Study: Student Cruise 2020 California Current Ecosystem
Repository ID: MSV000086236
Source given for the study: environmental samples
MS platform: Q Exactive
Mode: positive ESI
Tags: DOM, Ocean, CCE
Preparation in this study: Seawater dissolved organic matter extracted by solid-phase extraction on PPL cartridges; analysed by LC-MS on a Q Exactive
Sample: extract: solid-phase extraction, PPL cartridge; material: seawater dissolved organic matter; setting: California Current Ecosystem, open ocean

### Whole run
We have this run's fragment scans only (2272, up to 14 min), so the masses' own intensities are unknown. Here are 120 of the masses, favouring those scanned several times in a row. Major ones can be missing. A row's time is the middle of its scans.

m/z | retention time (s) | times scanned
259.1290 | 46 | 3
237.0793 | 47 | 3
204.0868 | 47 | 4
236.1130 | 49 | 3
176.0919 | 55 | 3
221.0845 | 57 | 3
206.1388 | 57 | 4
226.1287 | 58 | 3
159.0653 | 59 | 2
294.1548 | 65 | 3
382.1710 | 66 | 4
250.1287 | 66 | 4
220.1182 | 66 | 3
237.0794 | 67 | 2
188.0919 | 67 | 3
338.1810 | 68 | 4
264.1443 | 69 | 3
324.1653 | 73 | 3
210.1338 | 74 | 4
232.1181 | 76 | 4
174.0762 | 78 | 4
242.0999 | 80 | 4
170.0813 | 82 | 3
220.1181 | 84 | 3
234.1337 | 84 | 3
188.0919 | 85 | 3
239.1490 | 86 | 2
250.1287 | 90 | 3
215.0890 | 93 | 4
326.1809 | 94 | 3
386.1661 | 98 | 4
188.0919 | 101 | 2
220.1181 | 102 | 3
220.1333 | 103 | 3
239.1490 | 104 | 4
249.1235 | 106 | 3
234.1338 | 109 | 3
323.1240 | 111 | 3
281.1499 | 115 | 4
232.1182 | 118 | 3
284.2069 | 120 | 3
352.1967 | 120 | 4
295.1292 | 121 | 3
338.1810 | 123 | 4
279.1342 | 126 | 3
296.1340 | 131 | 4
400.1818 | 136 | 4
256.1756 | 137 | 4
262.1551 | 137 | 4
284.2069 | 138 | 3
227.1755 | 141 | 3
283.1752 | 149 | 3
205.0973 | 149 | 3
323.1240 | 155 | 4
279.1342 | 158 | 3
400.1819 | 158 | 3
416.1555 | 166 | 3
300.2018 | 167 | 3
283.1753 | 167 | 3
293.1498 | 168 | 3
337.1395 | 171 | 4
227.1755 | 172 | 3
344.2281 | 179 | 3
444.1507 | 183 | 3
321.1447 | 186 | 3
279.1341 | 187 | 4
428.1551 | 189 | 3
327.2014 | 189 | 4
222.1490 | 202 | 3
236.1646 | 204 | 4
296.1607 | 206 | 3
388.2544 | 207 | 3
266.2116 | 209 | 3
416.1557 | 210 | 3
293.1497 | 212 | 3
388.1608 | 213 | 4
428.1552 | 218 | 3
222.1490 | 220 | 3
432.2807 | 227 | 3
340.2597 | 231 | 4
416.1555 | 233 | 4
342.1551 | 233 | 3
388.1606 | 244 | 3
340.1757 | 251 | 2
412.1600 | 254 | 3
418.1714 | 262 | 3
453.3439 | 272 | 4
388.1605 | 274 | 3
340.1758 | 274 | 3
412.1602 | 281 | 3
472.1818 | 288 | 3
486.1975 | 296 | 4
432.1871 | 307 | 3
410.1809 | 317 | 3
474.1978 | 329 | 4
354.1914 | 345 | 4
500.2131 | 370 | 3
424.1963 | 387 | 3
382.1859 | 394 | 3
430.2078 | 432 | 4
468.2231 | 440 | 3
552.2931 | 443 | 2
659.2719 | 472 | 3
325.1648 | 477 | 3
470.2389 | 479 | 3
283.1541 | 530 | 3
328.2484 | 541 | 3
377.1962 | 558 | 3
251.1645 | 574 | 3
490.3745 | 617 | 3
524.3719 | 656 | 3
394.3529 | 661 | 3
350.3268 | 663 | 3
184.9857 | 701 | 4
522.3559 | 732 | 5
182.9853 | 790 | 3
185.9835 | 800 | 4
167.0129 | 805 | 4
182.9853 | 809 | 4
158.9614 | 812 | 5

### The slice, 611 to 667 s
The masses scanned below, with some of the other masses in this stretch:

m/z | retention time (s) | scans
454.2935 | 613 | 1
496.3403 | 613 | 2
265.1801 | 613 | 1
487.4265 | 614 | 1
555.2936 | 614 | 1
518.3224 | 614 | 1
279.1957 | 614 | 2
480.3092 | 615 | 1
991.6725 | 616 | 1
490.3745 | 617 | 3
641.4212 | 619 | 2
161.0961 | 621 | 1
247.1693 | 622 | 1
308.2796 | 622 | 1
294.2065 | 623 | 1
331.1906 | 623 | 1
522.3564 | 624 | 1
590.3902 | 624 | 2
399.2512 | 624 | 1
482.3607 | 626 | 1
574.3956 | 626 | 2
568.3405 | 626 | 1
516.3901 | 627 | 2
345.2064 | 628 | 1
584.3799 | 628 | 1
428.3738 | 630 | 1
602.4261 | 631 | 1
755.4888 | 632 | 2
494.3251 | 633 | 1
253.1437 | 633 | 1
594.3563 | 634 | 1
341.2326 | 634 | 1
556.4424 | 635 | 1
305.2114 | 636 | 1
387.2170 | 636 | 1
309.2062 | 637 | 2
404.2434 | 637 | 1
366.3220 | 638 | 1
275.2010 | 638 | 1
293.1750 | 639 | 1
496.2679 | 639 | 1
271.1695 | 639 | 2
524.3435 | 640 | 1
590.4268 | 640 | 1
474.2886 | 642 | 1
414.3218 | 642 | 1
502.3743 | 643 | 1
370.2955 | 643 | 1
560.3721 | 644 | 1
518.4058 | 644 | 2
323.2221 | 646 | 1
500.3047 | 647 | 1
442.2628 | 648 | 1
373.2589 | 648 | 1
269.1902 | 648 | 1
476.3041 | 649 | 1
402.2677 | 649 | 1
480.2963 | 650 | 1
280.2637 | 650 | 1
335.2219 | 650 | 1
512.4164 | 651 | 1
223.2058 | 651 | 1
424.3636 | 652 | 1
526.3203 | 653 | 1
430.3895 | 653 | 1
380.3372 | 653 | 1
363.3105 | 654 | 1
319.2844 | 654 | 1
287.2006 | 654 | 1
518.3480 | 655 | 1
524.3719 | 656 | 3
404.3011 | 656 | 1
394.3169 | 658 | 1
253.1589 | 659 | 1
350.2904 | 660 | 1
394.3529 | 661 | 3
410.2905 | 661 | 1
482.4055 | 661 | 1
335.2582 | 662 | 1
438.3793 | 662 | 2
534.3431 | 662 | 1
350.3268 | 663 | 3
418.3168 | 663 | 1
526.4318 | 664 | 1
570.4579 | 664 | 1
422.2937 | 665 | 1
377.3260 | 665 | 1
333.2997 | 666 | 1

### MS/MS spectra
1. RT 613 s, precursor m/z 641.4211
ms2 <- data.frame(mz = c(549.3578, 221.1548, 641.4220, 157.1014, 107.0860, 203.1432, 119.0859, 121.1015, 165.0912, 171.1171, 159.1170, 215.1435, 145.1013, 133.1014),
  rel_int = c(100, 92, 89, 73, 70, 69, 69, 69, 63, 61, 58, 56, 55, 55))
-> Composition C42H57O5+; not identified further. Estimated probability 0.95. Class: Prenol lipids.
Peaks:
107.0860 C8H11+
119.0859 C9H11+
121.1015 C9H13+
133.1014 C10H13+
145.1013 C11H13+
157.1014 C12H13+
159.1170 C12H15+
165.0912 C10H13O2+
171.1171 C13H15+
203.1432 C14H19O+
215.1435 C15H19O+
221.1548 C14H21O2+
641.4220 precursor
Possible structures for C42H58O6 [M+H-H2O]+ (probability):
Fucoxanthin, CC(=O)OC1CC(C)(C)C(=C=CC(C)=CC=CC(C)=CC=CC=C(C)C=CC=C(C)C(=O)CC23OC2(C)CC(O)CC3(C)C)C(C)(O)C1, p=23%
not listed, p=77%

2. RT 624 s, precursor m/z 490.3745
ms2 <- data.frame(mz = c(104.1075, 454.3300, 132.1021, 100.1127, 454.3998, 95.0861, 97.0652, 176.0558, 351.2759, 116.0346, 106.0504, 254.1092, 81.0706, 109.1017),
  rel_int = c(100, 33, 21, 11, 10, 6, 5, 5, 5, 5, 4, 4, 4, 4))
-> [M+H]+ of C26H51NO7; probably LDGCC 16:0, CCCCCCCCCCCCCCCC(=O)OCC(O)COC(OCC[N+](C)(C)C)C(=O)[O-] or a near isomer. Estimated probability 0.75.
Peaks:
95.0861 C7H11+
97.0652 C6H9O+
100.1127 C6H14N+
104.1075 C5H14NO+
106.0504 C3H8NO3+
116.0346 C4H6NO3+
132.1021 C6H14NO2+
176.0558 C6H10NO5+
351.2759 C18H39O6+
454.3300 C26H46O6+•
Possible structures (probability):
LDGCC 16:0, CCCCCCCCCCCCCCCC(=O)OCC(O)COC(OCC[N+](C)(C)C)C(=O)[O-] as [M+H]+, p=7%
LDGCC 16:0, CCCCCCCCCCCCCCCC(=O)OCC(O)COC(OCC[N+](C)(C)C)C(=O)O as [M]+, p=4%
not listed, p=89%

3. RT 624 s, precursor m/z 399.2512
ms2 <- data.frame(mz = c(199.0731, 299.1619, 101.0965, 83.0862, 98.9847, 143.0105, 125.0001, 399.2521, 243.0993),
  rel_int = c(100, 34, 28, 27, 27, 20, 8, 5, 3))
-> [M+H]+ of C18H39O7P, probably Tri(butoxyethyl)phosphate, CCCCOCCOP(=O)(OCCOCCCC)OCCOCCCC. Estimated probability 0.90. Class: Organic phosphoric acids and derivatives.
Peaks:
83.0862 C6H11+
98.9847 H4O4P+
101.0965 C6H13O+ from *CCOCCCC
125.0001 C2H6O4P+
143.0105 C2H8O5P+
199.0731 C6H16O5P+
399.2521 precursor
Possible structures for C18H39O7P [M+H]+ (probability):
Tri(butoxyethyl)phosphate, CCCCOCCOP(=O)(OCCOCCCC)OCCOCCCC, p=90%
not listed, p=10%

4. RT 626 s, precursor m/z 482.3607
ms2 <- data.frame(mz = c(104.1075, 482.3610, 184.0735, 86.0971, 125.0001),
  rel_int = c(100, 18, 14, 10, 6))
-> Likely the lipid LPC O-16:0 (C24H52NO6P, [M+H]+). Estimated probability 0.84.
Peaks:
86.0971 C5H12N+
104.1075 C5H14NO+
125.0001 C2H6O4P+
184.0735 C5H15NO4P+
482.3610 precursor

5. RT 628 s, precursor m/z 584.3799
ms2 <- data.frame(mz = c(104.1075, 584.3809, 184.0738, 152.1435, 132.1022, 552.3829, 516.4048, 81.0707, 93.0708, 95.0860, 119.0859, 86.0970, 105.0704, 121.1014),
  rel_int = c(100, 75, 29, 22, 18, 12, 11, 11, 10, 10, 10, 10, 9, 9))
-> Ranked ion formulas (unconfirmed): C31H54NO9+ 0.68. If C31H54NO9+: peaks explained: 152.1435 C10H18N+, 132.1022 C6H14NO2+, 121.1014 C9H13+, 119.0859 C9H11+, 105.0704 C8H9+, 104.1075 C5H14NO+, 95.0860 C7H11+, 93.0708 C7H9+, 86.0970 C5H12N+, 81.0707 C6H9+.

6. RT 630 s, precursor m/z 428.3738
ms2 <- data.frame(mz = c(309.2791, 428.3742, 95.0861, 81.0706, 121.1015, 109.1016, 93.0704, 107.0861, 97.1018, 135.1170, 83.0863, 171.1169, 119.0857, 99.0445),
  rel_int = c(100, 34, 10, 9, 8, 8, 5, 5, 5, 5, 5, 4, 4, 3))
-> Ion C25H50NO4+, likely [M]+ of C25H50NO4; structure open.

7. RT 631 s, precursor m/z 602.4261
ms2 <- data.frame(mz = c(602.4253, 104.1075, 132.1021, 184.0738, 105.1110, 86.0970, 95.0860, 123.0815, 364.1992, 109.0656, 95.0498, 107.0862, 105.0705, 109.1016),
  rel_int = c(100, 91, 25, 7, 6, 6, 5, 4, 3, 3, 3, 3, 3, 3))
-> Ranked ion formulas (unconfirmed): C32H60NO9+ 0.73. If C32H60NO9+: fragments: 123.0815 C8H11O+, 95.0860 C7H11+.

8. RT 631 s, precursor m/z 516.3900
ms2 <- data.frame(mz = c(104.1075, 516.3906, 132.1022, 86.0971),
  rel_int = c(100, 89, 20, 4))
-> [M+H]+ of C28H53NO7; a weak lead is LDGCC 18:1, CCCCCCCCC=CCCCCCCCC(=O)OCC(O)COC(OCC[N+](C)(C)C)C(=O)[O-] or something close to it. Estimated probability 0.63.
Peaks:
104.1075 C5H14NO+
132.1022 C6H14NO2+
516.3906 precursor

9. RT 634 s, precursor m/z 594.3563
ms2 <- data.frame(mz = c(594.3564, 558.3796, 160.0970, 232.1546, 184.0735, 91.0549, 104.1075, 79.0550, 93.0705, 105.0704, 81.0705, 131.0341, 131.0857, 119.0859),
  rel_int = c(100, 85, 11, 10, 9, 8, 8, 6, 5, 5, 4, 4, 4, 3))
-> Fragments with one fitting formula: 160.0970 C7H14NO3+, 105.0704 C8H9+, 104.1075 C5H14NO+, 93.0705 C7H9+, 91.0549 C7H7+, 79.0550 C6H7+.

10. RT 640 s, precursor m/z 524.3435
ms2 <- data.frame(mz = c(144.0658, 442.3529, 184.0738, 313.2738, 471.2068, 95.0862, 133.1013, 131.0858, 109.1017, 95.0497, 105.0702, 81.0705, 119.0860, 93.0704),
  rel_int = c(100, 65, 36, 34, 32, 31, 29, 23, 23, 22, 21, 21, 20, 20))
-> Fragments with one fitting formula: 144.0658 C6H10NO3+, 133.1013 C10H13+, 131.0858 C10H11+, 119.0860 C9H11+, 109.1017 C8H13+, 105.0702 C8H9+, 95.0862 C7H11+, 95.0497 C6H7O+, 93.0704 C7H9+, 81.0705 C6H9+.

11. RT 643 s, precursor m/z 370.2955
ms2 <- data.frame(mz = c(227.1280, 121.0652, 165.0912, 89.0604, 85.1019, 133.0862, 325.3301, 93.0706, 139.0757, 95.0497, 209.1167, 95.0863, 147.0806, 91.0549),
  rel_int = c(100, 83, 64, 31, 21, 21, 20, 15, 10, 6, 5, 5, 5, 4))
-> Ion C21H40NO4+, likely [M+NH4]+ of C21H36O4; structure open. Estimated probability 0.97. Class: Phenol ethers.
Peaks:
85.1019 C6H13+
91.0549 C7H7+
93.0706 C7H9+
95.0497 C6H7O+
95.0863 C7H11+
121.0652 C8H9O+
139.0757 C8H11O2+
147.0806 C10H11O+
165.0912 C10H13O2+
227.1280 C12H19O4+
Possible structures for C21H36O4 [M+NH4]+ (probability):
CCCCCCC(C)(C)c1ccc(OCCOCCOCCO)cc1, p=29%
not listed, p=71%

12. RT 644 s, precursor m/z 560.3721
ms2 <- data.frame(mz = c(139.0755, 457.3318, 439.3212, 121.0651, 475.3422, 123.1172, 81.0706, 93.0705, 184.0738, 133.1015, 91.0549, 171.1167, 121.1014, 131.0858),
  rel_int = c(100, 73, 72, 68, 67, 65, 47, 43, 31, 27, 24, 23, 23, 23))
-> Lipid: LPC 21:3 (C29H54NO7P, [M+H]+).
Peaks:
81.0706 C6H9+
91.0549 C7H7+
93.0705 C7H9+
121.0651 C8H9O+
121.1014 C9H13+
123.1172 C9H15+
131.0858 C10H11+
133.1015 C10H13+
139.0755 C8H11O2+
171.1167 C13H15+
184.0738 C5H15NO4P+
439.3212 C22H48O6P+

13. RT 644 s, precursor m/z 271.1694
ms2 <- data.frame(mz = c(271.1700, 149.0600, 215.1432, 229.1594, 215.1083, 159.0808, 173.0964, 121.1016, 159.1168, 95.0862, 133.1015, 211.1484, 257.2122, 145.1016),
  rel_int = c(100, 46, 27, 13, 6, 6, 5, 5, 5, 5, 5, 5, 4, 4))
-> Composition C18H23O2+; not identified further. Estimated probability 0.99.
Peaks:
95.0862 C7H11+
121.1016 C9H13+
133.1015 C10H13+
145.1016 C11H13+
149.0600 C9H9O2+
159.0808 C11H11O+
159.1168 C12H15+
173.0964 C12H13O+ (loss of C6H10O)
211.1484 C16H19+ (loss of C2H4O2)
215.1083 C14H15O2+ (loss of C4H8)
215.1432 C15H19O+ (loss of C3H4O)
229.1594 C16H21O+ (loss of C2H2O)
271.1700 precursor

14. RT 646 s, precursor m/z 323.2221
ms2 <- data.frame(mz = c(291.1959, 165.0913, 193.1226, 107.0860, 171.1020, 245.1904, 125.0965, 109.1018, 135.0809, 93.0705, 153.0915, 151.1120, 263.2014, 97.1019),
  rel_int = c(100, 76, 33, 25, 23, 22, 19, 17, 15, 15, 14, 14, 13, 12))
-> Ion C19H31O4+, likely [M+H]+ of C19H30O4; structure open. Estimated probability 0.97.
Peaks:
93.0705 C7H9+
97.1019 C7H13+
107.0860 C8H11+
109.1018 C8H13+
125.0965 C8H13O+
135.0809 C9H11O+
151.1120 C10H15O+
153.0915 C9H13O2+
165.0913 C10H13O2+
171.1020 C9H15O3+
193.1226 C12H17O2+
245.1904 C17H25O+ (loss of C2H6O3)
263.2014 C17H27O2+ (loss of C2H4O2)
291.1959 C18H27O3+ (loss of CH4O)

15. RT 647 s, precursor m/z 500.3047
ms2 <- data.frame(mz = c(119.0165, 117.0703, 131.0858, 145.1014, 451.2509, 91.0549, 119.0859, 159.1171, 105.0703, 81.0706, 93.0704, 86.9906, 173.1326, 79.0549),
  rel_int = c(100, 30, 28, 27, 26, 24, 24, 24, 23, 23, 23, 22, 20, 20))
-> Ion C26H46NO6S+, likely [M+NH4]+ of C26H42O6S; structure open. Estimated probability 0.92.
Peaks:
79.0549 C6H7+
81.0706 C6H9+
86.9906 C3H3OS+
91.0549 C7H7+
93.0704 C7H9+
105.0703 C8H9+
117.0703 C9H9+
119.0165 C4H7O2S+
119.0859 C9H11+
131.0858 C10H11+
145.1014 C11H13+
159.1171 C12H15+
173.1326 C13H17+

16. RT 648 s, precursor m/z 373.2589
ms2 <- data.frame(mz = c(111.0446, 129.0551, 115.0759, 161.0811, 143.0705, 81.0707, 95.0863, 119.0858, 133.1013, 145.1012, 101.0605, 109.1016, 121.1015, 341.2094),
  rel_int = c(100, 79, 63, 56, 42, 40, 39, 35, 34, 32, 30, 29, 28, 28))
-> Ion C20H37O6+, likely [M+H]+ of C20H36O6; structure open. Estimated probability 0.94. Class: Fatty Acyls.
Peaks:
81.0707 C6H9+
95.0863 C7H11+
101.0605 C5H9O2+
109.1016 C8H13+
111.0446 C6H7O2+
115.0759 C6H11O2+
119.0858 C9H11+
121.1015 C9H13+
129.0551 C6H9O3+
133.1013 C10H13+
143.0705 C7H11O3+
145.1012 C11H13+
161.0811 C7H13O4+

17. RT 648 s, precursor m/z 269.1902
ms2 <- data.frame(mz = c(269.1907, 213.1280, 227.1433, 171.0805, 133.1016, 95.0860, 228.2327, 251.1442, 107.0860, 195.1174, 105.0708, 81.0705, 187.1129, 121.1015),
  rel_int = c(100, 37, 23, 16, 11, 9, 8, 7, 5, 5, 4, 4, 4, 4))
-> Composition C19H25O+; not identified further. Estimated probability 1.00.
Peaks:
81.0705 C6H9+
95.0860 C7H11+
105.0708 C8H9+
107.0860 C8H11+
121.1015 C9H13+
133.1016 C10H13+
171.0805 C12H11O+ (loss of C7H14)
187.1129 C13H15O+ (loss of C6H10)
195.1174 C15H15+ (loss of C4H10O)
213.1280 C15H17O+ (loss of C4H8)
227.1433 C16H19O+ (loss of C3H6)
269.1907 precursor

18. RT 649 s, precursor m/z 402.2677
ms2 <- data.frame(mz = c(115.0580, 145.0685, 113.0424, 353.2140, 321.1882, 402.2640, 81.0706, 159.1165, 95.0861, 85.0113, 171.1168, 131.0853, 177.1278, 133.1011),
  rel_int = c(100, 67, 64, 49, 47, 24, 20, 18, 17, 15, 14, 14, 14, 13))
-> Ion C21H40NO4S+, likely [M+NH4]+ of C21H36O4S; structure open. Estimated probability 0.92.
Peaks:
81.0706 C6H9+
85.0113 C4H5S+
95.0861 C7H11+
113.0424 C6H9S+
115.0580 C6H11S+
131.0853 C10H11+
133.1011 C10H13+
145.0685 C7H13OS+
171.1168 C13H15+
177.1278 C12H17O+

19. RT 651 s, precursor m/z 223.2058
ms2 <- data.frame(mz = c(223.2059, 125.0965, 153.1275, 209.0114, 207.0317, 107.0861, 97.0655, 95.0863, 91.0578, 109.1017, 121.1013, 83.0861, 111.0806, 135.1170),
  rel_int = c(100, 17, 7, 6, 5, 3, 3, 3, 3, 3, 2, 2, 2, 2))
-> Ion C15H27O+, likely [M+H]+ of C15H26O; structure open. Estimated probability 0.95.
Peaks:
83.0861 C6H11+
95.0863 C7H11+
97.0655 C6H9O+
107.0861 C8H11+
109.1017 C8H13+
111.0806 C7H11O+
121.1013 C9H13+
125.0965 C8H13O+ (loss of C7H14)
135.1170 C10H15+ (loss of C5H12O)
153.1275 C10H17O+ (loss of C5H10)
223.2059 precursor

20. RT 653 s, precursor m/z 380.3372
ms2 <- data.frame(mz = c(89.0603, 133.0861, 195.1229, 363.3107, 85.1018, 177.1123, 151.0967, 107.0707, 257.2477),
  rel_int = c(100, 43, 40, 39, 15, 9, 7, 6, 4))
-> [M+NH4]+ of C20H42O5; probably 3,6,9,12-Tetraoxatetracosan-1-ol, CCCCCCCCCCCCOCCOCCOCCOCCO or a near isomer. Estimated probability 0.83. Class: Organooxygen compounds.
Peaks:
85.1018 C6H13+
107.0707 C4H11O3+
151.0967 C6H15O4+
195.1229 C8H19O5+

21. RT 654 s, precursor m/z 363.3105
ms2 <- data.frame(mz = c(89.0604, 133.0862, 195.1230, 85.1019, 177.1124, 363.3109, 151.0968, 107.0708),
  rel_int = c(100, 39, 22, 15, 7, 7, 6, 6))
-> Comes out with scan 20, and the two masses fit one molecule, C20H42O5, as [M+NH4]+ there and [M+H]+ here. The ion is then C20H43O5+.
Peaks:
85.1019 C6H13+
107.0708 C4H11O3+
151.0968 C6H15O4+
195.1230 C8H19O5+
363.3109 precursor

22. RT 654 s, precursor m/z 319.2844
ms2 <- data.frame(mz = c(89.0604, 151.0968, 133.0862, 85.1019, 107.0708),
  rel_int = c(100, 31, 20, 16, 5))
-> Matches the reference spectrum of Triethylene Glycol Monododecyl Ether. Formula C18H38O4, ion [M+H]+, structure O(CCO)CCOCCOCCCCCCCCCCCC. The spectrum does not place double bonds or branches.
Peaks:
85.1019 C6H13+
107.0708 C4H11O3+
151.0968 C6H15O4+

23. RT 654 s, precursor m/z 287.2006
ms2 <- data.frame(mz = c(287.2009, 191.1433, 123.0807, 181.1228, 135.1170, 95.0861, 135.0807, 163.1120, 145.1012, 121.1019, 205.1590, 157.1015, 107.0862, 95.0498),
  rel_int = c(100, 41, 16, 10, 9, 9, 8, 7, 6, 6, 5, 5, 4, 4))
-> Composition C19H27O2+; not identified further. Estimated probability 1.00.
Peaks:
95.0498 C6H7O+
95.0861 C7H11+
107.0862 C8H11+
121.1019 C9H13+
123.0807 C8H11O+
135.0807 C9H11O+
135.1170 C10H15+
145.1012 C11H13+
157.1015 C12H13+
163.1120 C11H15O+
181.1228 C11H17O2+
191.1433 C13H19O+ (loss of C6H8O)
205.1590 C14H21O+ (loss of C5H6O)
287.2009 precursor

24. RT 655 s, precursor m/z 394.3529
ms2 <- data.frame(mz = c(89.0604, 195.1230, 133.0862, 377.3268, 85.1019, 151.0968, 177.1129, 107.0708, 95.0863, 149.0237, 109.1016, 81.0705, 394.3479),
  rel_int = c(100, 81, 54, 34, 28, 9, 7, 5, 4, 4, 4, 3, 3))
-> Ion C21H48NO5+, likely [M+NH4]+ of C21H44O5; structure open. Estimated probability 0.94. Class: Organooxygen compounds.
Peaks:
85.1019 C6H13+
95.0863 C7H11+
107.0708 C4H11O3+
151.0968 C6H15O4+
195.1230 C8H19O5+
377.3268 C21H45O5+ (loss of NH3)
Possible structures for C21H44O5 [M+NH4]+ (probability):
2-[2-[2-(2-tridecoxyethoxy)ethoxy]ethoxy]ethanol, CCCCCCCCCCCCCOCCOCCOCCOCCO, p=13%
2-[2-[2-(2-tridecan-7-yloxyethoxy)ethoxy]ethoxy]ethanol, CCCCCCC(CCCCCC)OCCOCCOCCOCCO, p=6%
CCCCCCCCCCCC(C)OCCOCCOCCOCCO (in silico), p=4%
not listed, p=77%

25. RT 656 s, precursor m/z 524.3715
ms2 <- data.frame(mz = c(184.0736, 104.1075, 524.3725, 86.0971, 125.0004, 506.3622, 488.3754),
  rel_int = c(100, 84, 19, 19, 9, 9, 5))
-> Level 3: LPC 18:0 | C26H54NO7P | [M+H]+.
Peaks:
86.0971 C5H12N+
104.1075 C5H14NO+
125.0004 C2H6O4P+
184.0736 C5H15NO4P+
506.3622 C26H53NO6P+ (loss of H2O)
524.3725 precursor

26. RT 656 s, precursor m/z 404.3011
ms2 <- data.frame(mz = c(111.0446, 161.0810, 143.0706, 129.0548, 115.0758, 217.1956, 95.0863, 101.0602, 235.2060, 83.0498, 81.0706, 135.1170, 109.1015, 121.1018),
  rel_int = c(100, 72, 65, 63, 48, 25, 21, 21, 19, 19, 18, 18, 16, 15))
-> Ion C21H42NO6+, likely [M+NH4]+ of C21H38O6; structure open. Estimated probability 0.97.
Peaks:
81.0706 C6H9+
83.0498 C5H7O+
95.0863 C7H11+
101.0602 C5H9O2+
109.1015 C8H13+
111.0446 C6H7O2+
115.0758 C6H11O2+
121.1018 C9H13+
129.0548 C6H9O3+
135.1170 C10H15+
143.0706 C7H11O3+
161.0810 C7H13O4+
217.1956 C16H25+

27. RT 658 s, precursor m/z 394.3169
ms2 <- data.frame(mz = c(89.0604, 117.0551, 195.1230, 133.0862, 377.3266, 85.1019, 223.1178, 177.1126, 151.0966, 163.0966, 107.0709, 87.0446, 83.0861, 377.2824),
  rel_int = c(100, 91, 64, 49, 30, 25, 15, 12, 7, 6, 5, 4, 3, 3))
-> Ion C20H44NO6+, likely [M+NH4]+ of C20H40O6; structure open. Estimated probability 0.98. Class: Carboxylic acids and derivatives.
Peaks:
85.1019 C6H13+
89.0604 C4H9O2+
107.0709 C4H11O3+
117.0551 C5H9O3+
133.0862 C6H13O3+
151.0966 C6H15O4+
163.0966 C7H15O4+
177.1126 C8H17O4+
195.1230 C8H19O5+
223.1178 C9H19O6+
Possible structures for C20H40O6 [M+NH4]+ (probability):
CCCCCCCCCCCOCCOCCOCCOCC(=O)OC (in silico), p=12%
not listed, p=88%

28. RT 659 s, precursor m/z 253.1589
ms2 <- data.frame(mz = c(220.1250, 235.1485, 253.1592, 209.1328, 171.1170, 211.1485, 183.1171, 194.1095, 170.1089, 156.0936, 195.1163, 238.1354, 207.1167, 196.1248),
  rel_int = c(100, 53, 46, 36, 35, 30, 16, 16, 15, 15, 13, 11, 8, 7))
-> Composition C18H21O+; not identified further. Estimated probability 0.99.
Peaks:
156.0936 C12H12+•
170.1089 C13H14+•
171.1170 C13H15+ (loss of C5H6O)
183.1171 C14H15+ (loss of C4H6O)
194.1095 C15H14+•
209.1328 C16H17+ (loss of C2H4O)
211.1485 C16H19+ (loss of C2H2O)
220.1250 C17H16+•
235.1485 C18H19+ (loss of H2O)
238.1354 C17H18O+•
253.1592 precursor

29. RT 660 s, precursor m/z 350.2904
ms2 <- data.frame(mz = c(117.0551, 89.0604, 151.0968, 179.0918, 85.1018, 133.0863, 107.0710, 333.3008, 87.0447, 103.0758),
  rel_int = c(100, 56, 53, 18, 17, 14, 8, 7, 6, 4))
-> Ion C18H40NO5+, likely [M+NH4]+ of C18H36O5; structure open. Estimated probability 0.97. Class: Carboxylic acids and derivatives.
Peaks:
85.1018 C6H13+
87.0447 C4H7O2+
103.0758 C5H11O2+
107.0710 C4H11O3+
117.0551 C5H9O3+
151.0968 C6H15O4+
179.0918 C7H15O5+
Possible structures for C18H36O5 [M+NH4]+ (probability):
CCCCCCCCCCCOCCOCCOCC(=O)OC (in silico), p=8%
CCCCCCCCCCCOCCOCCOCCOC=O (in silico), p=4%
not listed, p=88%

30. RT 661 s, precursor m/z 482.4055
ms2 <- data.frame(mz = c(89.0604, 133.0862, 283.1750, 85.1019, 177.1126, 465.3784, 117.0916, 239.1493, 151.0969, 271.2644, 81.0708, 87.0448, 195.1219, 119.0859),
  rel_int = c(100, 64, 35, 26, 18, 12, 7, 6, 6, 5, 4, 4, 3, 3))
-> Ion C25H56NO7+, likely [M+NH4]+ of C25H52O7; structure open. Estimated probability 0.97. Class: Organooxygen compounds.
Peaks:
85.1019 C6H13+
117.0916 C6H13O2+
151.0969 C6H15O4+
239.1493 C10H23O6+

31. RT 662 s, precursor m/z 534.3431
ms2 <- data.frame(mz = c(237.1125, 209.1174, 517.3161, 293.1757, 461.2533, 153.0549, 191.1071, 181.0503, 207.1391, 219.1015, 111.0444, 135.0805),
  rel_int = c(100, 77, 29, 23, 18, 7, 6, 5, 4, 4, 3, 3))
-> Ion C30H48NO7+, likely [M+NH4]+ of C30H44O7; structure open. Estimated probability 0.93.
Peaks:
153.0549 C8H9O3+
181.0503 C9H9O4+
191.1071 C12H15O2+
207.1391 C13H19O2+
209.1174 C12H17O3+
237.1125 C13H17O4+
293.1757 C17H25O4+

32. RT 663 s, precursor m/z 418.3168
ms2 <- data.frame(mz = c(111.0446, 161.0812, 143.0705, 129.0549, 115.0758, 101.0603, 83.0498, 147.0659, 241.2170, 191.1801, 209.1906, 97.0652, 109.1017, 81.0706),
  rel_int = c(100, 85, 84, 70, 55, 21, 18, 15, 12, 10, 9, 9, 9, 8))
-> Ion C22H44NO6+, likely [M+NH4]+ of C22H40O6; structure open. Estimated probability 1.00. Class: Fatty Acyls.
Peaks:
81.0706 C6H9+
83.0498 C5H7O+
97.0652 C6H9O+
101.0603 C5H9O2+
109.1017 C8H13+
111.0446 C6H7O2+
115.0758 C6H11O2+
129.0549 C6H9O3+
143.0705 C7H11O3+
147.0659 C6H11O4+
161.0812 C7H13O4+
191.1801 C14H23+
209.1906 C14H25O+
241.2170 C15H29O2+

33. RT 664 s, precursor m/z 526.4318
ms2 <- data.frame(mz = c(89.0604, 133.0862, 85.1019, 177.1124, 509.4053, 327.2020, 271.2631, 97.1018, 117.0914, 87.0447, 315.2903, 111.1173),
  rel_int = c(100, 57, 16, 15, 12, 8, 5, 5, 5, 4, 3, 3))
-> Ion C27H60NO8+, likely [M+NH4]+ of C27H56O8; structure open. Estimated probability 0.96. Class: Organooxygen compounds.
Peaks:
85.1019 C6H13+
87.0447 C4H7O2+
97.1018 C7H13+
117.0914 C6H13O2+
327.2020 C14H31O8+
Possible structures for C27H56O8 [M+NH4]+ (probability):
CCCCCCCCCCCCCOCCOCCOCCOCCOCCOCCOCCO, p=19%
CCCCCCCCCCCC(C)OCCOCCOCCOCCOCCOCCOCCO (in silico), p=10%
not listed, p=71%

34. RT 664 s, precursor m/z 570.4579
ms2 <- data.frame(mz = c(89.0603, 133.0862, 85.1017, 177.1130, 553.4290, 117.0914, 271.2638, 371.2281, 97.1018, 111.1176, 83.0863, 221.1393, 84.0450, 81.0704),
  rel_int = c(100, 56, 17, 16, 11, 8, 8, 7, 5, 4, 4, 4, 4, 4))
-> Level 3: related to the [M+NH4]+ ion of Polidocanol, CCCCCCCCCCCCOCCOCCOCCOCCOCCOCCOCCOCCOCCO, with -CH2O (-30.0106 Da). 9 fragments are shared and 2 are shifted. So [M+NH4]+ of C29H60O9. The formula is firmer than the structure.
Peaks:
83.0863 C6H11+
85.1017 C6H13+
89.0603 C4H9O2+
97.1018 C7H13+
111.1176 C8H15+
117.0914 C6H13O2+
133.0862 C6H13O3+
177.1130 C8H17O4+
221.1393 C10H21O5+
271.2638 C17H35O2+
371.2281 C16H35O9+

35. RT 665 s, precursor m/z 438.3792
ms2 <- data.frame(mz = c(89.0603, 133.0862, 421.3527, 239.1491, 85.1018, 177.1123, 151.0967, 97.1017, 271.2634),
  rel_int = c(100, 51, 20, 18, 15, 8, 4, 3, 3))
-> Ion C23H52NO6+, likely [M+NH4]+ of C23H48O6; structure open. Estimated probability 0.99. Class: Organooxygen compounds.
Peaks:
85.1018 C6H13+
151.0967 C6H15O4+
239.1491 C10H23O6+

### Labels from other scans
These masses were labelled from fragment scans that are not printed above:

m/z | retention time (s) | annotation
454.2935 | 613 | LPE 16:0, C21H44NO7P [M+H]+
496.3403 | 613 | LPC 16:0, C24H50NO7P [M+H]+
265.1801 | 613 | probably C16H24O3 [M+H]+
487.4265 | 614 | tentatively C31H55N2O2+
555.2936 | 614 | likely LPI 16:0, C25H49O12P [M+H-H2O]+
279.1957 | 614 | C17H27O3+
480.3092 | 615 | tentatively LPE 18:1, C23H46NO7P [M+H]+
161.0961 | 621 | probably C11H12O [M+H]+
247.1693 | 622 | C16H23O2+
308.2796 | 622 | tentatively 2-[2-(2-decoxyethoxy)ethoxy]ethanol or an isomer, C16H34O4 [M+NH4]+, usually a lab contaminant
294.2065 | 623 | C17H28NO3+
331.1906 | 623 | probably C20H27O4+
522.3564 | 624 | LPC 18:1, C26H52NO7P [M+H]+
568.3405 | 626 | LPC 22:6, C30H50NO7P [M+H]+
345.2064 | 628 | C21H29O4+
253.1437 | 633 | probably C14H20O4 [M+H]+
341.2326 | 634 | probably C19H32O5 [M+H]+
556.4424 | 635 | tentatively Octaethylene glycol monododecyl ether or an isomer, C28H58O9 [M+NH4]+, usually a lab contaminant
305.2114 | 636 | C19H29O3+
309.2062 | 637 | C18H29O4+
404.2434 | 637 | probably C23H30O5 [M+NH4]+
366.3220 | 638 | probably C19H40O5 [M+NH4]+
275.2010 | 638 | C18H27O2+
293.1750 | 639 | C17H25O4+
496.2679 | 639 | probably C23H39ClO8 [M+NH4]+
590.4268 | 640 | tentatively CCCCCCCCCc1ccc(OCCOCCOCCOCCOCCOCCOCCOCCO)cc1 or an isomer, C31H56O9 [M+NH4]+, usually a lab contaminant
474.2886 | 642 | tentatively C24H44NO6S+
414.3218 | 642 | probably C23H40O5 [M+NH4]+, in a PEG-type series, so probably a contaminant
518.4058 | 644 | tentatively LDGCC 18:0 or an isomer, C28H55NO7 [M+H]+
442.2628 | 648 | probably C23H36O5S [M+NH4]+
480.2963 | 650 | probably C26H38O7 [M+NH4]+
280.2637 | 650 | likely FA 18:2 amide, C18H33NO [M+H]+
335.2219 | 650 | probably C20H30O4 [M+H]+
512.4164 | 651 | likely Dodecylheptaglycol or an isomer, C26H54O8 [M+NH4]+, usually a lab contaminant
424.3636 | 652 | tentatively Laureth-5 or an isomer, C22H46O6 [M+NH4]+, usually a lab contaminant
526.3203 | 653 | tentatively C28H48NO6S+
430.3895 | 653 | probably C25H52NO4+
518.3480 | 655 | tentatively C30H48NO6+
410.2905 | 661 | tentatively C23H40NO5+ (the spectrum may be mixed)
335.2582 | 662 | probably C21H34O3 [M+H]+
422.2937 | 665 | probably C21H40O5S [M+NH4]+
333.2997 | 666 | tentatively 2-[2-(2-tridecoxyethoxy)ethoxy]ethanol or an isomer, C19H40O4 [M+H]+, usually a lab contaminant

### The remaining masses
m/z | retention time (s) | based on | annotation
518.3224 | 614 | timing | probably [M+Na]+ of the molecule that gives 496.3403 (LPC 16:0)
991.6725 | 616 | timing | probably [2M+H]+ of the molecule that gives 496.3403 (LPC 16:0)
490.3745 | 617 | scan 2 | likely LDGCC 16:0 or an isomer, C26H51NO7 [M+H]+
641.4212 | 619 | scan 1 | C42H57O5+
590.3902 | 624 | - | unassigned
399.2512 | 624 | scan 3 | likely Tri(butoxyethyl)phosphate, C18H39O7P [M+H]+, usually a lab contaminant
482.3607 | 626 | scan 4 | likely LPC O-16:0, C24H52NO6P [M+H]+
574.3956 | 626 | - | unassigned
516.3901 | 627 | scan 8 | tentatively LDGCC 18:1 or an isomer, C28H53NO7 [M+H]+
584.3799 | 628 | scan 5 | unassigned
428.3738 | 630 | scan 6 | probably C25H50NO4 [M]+
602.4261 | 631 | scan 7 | unassigned
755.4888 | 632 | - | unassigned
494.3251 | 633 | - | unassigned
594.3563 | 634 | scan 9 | unassigned
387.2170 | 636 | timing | probably [M+H]+ of the molecule that gives 404.2434 (C23H30O5)
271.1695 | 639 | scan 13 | C18H23O2+
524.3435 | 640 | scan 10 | unassigned
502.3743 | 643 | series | likely an ethoxylated polymer, one of a series with steps of C2H4O
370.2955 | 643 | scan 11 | probably C21H36O4 [M+NH4]+, in a PEG-type series, so probably a contaminant
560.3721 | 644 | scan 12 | LPC 21:3, C29H54NO7P [M+H]+
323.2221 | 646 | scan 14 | probably C19H30O4 [M+H]+
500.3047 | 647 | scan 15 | probably C26H42O6S [M+NH4]+
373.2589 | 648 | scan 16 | probably C20H36O6 [M+H]+
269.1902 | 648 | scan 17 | C19H25O+
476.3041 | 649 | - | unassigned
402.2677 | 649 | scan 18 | probably C21H36O4S [M+NH4]+
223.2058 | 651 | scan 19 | probably C15H26O [M+H]+
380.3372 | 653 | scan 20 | likely 3,6,9,12-Tetraoxatetracosan-1-ol or an isomer, C20H42O5 [M+NH4]+, usually a lab contaminant
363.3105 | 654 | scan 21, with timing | probably [M+H]+ of the molecule that gives 380.3372 (likely 3,6,9,12-Tetraoxatetracosan-1-ol or an isomer), usually a lab contaminant
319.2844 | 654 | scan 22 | putatively Triethylene Glycol Monododecyl Ether or an isomer, C18H38O4 [M+H]+, usually a lab contaminant
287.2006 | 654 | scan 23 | C19H27O2+
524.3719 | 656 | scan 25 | LPC 18:0, C26H54NO7P [M+H]+
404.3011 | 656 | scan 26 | probably C21H38O6 [M+NH4]+
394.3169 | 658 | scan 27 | probably C20H40O6 [M+NH4]+
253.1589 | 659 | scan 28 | C18H21O+
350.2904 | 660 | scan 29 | probably C18H36O5 [M+NH4]+
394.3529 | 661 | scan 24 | probably C21H44O5 [M+NH4]+, in a PEG-type series, so probably a contaminant
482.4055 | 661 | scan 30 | probably C25H52O7 [M+NH4]+, in a PEG-type series, so probably a contaminant
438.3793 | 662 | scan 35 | probably C23H48O6 [M+NH4]+, in a PEG-type series, so probably a contaminant
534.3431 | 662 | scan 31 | probably C30H44O7 [M+NH4]+
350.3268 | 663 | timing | probably [M+NH4]+ of the molecule that gives 333.2997 (tentatively 2-[2-(2-tridecoxyethoxy)ethoxy]ethanol or an isomer), usually a lab contaminant
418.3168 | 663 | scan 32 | probably C22H40O6 [M+NH4]+
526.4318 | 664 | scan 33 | probably C27H56O8 [M+NH4]+, in a PEG-type series, so probably a contaminant
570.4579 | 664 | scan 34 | probably C29H60O9 [M+NH4]+, in a PEG-type series, so probably a contaminant
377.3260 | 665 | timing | probably [M+H]+ of the molecule that gives 394.3529 (C21H44O5), in a PEG-type series, so probably a contaminant

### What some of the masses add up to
- At 613 s, 3 masses probably come from one molecule, LPC 16:0 (C24H50NO7P): 496.3403 [M+H]+, 518.3224 [M+Na]+ and 991.6725 [2M+H]+.
- At 637 s, 2 masses probably come from one molecule, C23H30O5: 404.2434 [M+NH4]+ and 387.2170 [M+H]+.
- At 653 s, 2 masses probably come from one molecule, likely 3,6,9,12-Tetraoxatetracosan-1-ol or an isomer (C20H42O5), usually a lab contaminant: 380.3372 [M+NH4]+ and 363.3105 [M+H]+.
- At 661 s, 2 masses probably come from one molecule, C21H44O5, in a PEG-type series, so probably a contaminant: 394.3529 [M+NH4]+ and 377.3260 [M+H]+.
- At 666 s, 2 masses probably come from one molecule, tentatively 2-[2-(2-tridecoxyethoxy)ethoxy]ethanol or an isomer (C19H40O4), usually a lab contaminant: 333.2997 [M+H]+ and 350.3268 [M+NH4]+.